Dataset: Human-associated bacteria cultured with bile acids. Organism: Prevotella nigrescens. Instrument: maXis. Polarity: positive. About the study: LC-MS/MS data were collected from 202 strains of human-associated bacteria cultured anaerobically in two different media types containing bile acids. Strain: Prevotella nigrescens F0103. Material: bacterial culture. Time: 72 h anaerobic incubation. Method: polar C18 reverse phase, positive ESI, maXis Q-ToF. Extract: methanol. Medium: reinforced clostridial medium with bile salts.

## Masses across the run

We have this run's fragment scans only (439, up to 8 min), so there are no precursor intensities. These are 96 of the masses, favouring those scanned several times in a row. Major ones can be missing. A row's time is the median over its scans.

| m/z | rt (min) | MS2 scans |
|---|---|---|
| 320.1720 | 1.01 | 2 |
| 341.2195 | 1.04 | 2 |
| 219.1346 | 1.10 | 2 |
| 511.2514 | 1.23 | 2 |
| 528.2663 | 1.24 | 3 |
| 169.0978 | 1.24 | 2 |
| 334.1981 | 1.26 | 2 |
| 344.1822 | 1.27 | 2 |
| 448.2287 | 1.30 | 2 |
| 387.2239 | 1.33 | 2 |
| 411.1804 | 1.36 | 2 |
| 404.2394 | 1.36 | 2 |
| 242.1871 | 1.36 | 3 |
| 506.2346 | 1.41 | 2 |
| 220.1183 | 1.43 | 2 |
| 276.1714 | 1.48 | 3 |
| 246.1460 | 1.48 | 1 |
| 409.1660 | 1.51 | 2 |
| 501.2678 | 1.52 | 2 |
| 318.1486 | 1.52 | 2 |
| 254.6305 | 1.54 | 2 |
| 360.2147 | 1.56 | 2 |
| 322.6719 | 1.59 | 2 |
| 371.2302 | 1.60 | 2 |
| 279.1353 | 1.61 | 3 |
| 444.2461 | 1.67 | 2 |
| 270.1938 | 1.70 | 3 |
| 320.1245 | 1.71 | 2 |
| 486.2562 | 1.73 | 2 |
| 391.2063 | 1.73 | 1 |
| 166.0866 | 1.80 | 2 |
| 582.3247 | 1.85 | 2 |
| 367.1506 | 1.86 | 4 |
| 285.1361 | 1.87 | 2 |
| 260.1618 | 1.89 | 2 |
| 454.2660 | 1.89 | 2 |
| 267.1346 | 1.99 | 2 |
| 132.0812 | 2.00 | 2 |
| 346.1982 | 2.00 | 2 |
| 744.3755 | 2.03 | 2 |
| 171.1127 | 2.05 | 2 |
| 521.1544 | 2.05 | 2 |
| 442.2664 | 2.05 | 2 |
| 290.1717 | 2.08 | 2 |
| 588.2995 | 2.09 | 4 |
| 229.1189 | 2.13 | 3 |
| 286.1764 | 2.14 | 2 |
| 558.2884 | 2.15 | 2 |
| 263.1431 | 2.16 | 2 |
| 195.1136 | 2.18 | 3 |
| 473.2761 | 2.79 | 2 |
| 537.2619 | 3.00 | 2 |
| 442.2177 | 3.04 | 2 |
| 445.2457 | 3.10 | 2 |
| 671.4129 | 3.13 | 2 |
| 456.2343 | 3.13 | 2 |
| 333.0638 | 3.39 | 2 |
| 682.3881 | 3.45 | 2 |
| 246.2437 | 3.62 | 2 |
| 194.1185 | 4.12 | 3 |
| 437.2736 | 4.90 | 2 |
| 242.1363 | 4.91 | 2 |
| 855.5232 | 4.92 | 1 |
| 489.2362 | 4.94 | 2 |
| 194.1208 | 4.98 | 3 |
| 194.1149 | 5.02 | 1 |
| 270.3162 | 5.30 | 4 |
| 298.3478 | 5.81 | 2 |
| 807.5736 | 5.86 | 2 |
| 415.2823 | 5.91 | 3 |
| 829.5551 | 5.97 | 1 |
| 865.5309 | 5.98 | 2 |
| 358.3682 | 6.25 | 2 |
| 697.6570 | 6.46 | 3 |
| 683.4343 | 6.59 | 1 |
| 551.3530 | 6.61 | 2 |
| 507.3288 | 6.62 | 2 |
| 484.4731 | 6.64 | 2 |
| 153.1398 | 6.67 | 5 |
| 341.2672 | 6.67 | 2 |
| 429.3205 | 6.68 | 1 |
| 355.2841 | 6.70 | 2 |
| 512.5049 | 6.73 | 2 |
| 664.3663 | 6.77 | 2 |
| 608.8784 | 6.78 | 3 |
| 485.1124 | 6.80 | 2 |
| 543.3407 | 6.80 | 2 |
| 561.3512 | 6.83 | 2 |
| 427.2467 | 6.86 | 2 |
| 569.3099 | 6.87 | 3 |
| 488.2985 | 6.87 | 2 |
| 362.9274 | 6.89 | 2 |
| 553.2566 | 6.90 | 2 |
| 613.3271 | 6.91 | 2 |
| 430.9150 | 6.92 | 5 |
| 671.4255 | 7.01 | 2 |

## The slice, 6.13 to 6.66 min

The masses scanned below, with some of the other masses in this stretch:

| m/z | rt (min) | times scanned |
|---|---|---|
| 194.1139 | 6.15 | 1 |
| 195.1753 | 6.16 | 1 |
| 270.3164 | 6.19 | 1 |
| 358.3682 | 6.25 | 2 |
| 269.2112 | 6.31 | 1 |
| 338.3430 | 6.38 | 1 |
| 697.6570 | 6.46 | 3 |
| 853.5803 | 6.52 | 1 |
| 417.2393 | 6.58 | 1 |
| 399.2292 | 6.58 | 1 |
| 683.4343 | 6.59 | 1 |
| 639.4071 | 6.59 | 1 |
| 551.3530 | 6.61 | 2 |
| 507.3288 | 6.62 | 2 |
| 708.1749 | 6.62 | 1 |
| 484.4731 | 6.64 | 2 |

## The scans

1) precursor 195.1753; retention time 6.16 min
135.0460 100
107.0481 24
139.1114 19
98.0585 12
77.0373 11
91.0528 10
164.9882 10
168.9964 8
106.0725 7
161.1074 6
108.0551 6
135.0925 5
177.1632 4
Composition C13H23O+; not identified further. This scan alone may not settle the call. Some main peaks are unassigned, so the spectrum may be mixed.

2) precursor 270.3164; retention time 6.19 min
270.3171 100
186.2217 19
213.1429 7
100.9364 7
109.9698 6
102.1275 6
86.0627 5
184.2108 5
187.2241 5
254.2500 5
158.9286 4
Composition C18H40N+; not identified further.

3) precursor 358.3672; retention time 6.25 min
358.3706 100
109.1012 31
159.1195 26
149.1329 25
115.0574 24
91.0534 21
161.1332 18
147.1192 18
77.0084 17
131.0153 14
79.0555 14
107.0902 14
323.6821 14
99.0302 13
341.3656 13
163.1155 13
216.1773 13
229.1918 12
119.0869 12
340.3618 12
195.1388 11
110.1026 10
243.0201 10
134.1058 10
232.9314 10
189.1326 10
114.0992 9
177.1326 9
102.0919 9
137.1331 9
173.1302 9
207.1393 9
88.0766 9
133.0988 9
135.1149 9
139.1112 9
Tentative composition C22H48NO2+. This scan alone may not settle the call.

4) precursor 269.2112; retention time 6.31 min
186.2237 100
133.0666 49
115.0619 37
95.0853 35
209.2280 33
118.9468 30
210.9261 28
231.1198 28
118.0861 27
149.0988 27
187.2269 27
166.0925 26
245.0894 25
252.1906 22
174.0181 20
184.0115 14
Tentative composition C16H29O3+. This spectrum alone may not be enough to confirm it. Some main peaks are unassigned, so the spectrum may be mixed.

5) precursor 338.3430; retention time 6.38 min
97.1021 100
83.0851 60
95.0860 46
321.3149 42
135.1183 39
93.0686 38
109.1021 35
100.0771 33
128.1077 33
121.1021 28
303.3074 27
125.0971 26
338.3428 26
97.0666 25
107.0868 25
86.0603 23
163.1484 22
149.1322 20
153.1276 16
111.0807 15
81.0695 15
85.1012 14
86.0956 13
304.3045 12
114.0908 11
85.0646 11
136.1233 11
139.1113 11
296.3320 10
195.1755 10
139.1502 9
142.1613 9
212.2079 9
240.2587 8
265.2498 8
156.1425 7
C22H44NO+; most likely C22H43NO as [M+H]+. No structure assigned. Class: Fatty Acyls.
Peak formulas, by exact mass: 81.0695 C6H9+ | 83.0851 C6H11+ | 85.0646 C5H9O+ | 85.1012 C6H13+ | 86.0603 C4H8NO+ | 95.0860 C7H11+ | 97.1021 C7H13+ | 109.1021 C8H13+ | 111.0807 C7H11O+ | 114.0908 C6H12NO+ | 121.1021 C9H13+ | 125.0971 C8H13O+ | 128.1077 C7H14NO+ | 139.1113 C9H15O+ loss of C13H29N | 149.1322 C11H17+ | 153.1276 C10H17O+ loss of C12H27N | 163.1484 C12H19+ | 195.1755 C13H23O+ loss of C9H21N | 296.3320 C20H42N+ loss of C2H2O | 321.3149 C22H41O+ loss of NH3 | 338.3428 C22H44NO+ (precursor)

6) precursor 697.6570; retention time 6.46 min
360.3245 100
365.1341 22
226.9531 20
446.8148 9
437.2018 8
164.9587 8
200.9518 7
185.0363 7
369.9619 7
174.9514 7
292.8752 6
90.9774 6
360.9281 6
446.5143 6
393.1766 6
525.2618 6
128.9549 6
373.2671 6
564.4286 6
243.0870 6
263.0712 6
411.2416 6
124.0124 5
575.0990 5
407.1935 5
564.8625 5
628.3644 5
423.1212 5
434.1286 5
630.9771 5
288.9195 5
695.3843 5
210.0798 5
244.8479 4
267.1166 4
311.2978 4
Composition C44H86N2NaO2+; not identified further. This scan alone may not settle the call.
Peak formulas, by exact mass: 360.3245 C22H43NNaO+

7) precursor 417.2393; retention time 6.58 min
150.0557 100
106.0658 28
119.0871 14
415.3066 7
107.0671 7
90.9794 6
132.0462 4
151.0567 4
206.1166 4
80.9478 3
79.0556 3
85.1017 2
Tentative composition C23H33N2O5+. This scan alone may not settle the call.
Peak formulas, by exact mass: 106.0658 C7H8N+ | 150.0557 C8H8NO2+

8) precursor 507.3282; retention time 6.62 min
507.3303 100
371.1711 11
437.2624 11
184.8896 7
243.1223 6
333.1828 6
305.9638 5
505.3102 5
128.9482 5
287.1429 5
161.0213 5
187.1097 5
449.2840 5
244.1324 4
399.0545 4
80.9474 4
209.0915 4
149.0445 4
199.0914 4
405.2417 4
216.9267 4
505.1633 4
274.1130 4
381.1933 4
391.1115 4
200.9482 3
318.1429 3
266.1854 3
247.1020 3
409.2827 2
Tentative composition C29H47O7+. This scan alone may not settle the call.

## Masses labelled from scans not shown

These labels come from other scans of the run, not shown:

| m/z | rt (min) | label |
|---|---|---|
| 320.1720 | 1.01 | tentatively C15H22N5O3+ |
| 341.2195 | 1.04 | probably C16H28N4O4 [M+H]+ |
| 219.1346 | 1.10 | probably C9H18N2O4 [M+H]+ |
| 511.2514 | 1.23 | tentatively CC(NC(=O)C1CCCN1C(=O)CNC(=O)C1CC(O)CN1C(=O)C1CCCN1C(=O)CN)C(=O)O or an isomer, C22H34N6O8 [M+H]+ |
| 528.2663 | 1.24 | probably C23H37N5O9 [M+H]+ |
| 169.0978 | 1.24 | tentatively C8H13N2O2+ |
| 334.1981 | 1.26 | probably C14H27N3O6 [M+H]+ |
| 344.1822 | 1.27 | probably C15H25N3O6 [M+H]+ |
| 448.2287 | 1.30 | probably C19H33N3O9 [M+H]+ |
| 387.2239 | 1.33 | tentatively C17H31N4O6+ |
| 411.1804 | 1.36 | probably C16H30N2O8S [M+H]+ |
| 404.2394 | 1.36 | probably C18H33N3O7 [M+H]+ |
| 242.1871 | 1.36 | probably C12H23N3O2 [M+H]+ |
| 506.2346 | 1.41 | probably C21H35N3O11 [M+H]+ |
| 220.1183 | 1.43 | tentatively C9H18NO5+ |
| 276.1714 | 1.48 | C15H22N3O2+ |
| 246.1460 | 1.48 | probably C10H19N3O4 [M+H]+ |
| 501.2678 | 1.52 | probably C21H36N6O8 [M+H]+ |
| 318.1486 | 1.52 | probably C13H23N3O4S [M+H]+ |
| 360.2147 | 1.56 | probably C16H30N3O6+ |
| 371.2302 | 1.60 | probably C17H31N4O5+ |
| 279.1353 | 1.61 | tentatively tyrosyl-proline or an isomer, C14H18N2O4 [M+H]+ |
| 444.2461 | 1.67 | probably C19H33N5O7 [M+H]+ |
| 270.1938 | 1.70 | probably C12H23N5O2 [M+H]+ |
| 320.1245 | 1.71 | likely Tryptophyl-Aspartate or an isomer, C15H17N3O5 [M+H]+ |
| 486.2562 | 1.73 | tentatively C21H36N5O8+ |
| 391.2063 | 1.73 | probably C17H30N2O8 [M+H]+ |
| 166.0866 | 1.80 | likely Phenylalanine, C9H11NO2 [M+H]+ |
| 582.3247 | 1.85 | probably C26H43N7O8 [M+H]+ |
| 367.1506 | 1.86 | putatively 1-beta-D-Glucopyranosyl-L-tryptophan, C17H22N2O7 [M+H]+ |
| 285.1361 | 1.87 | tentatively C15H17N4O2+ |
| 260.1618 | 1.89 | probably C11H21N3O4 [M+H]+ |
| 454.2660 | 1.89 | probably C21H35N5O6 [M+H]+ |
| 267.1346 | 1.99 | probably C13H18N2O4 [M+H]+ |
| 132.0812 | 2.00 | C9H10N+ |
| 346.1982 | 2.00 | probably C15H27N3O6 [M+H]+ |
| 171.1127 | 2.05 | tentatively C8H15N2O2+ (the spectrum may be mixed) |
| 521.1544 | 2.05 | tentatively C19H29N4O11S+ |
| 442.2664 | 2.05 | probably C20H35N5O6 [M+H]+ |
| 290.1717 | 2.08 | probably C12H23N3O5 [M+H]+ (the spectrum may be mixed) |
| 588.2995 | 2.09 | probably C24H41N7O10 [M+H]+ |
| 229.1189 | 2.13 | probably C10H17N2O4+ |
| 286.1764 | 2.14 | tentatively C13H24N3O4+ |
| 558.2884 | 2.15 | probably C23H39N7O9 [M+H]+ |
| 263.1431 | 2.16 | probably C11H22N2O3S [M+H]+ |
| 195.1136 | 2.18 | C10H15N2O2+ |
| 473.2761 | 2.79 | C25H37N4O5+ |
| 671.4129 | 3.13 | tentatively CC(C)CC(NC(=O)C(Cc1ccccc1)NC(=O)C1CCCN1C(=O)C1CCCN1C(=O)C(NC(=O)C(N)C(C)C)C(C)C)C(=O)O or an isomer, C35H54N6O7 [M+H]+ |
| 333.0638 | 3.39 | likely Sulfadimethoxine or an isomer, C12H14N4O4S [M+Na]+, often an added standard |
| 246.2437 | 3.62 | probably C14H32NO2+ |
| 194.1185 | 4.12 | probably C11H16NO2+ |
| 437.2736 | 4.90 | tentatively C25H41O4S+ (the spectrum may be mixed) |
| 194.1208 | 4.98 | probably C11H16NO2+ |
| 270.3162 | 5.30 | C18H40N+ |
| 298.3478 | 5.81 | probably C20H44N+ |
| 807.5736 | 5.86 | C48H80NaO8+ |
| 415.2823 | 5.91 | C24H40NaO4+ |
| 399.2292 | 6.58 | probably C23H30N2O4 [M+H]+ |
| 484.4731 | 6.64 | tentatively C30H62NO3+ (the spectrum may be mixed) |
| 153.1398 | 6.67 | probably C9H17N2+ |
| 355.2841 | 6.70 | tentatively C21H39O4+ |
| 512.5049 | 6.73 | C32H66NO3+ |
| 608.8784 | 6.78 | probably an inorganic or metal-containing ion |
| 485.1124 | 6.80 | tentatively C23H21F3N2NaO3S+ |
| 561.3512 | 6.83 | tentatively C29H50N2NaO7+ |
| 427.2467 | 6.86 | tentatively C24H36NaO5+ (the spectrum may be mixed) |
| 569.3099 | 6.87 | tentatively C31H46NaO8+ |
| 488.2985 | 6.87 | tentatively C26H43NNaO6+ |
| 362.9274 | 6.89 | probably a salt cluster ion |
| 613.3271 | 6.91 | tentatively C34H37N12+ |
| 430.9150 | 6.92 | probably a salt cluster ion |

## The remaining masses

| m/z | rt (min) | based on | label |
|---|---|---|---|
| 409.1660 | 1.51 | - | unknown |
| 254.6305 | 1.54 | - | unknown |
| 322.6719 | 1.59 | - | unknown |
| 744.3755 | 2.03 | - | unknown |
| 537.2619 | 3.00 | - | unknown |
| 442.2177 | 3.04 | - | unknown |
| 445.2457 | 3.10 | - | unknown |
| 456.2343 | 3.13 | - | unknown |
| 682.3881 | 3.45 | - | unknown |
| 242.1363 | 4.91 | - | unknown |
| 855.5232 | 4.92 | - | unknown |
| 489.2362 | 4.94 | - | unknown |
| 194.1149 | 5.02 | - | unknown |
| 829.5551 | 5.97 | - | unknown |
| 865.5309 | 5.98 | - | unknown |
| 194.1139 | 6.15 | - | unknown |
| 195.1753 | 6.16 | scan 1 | probably C13H23O+ (the spectrum may be mixed) |
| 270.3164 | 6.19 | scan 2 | probably C18H40N+ |
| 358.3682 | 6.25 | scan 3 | tentatively C22H48NO2+ |
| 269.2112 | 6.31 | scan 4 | tentatively C16H29O3+ (the spectrum may be mixed) |
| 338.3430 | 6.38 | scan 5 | probably C22H43NO [M+H]+ |
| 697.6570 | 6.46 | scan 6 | probably C44H86N2NaO2+ |
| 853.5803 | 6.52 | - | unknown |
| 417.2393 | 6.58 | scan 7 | tentatively C23H33N2O5+ |
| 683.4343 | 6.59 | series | likely a PEG-type polymer or detergent, in a series with steps of C2H4O |
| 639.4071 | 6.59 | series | likely a PEG-type polymer or detergent, in a series with steps of C2H4O |
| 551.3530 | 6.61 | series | likely a PEG-type polymer or detergent, in a series with steps of C2H4O |
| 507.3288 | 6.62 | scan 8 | tentatively C29H47O7+, in a PEG-type series, so probably a contaminant |
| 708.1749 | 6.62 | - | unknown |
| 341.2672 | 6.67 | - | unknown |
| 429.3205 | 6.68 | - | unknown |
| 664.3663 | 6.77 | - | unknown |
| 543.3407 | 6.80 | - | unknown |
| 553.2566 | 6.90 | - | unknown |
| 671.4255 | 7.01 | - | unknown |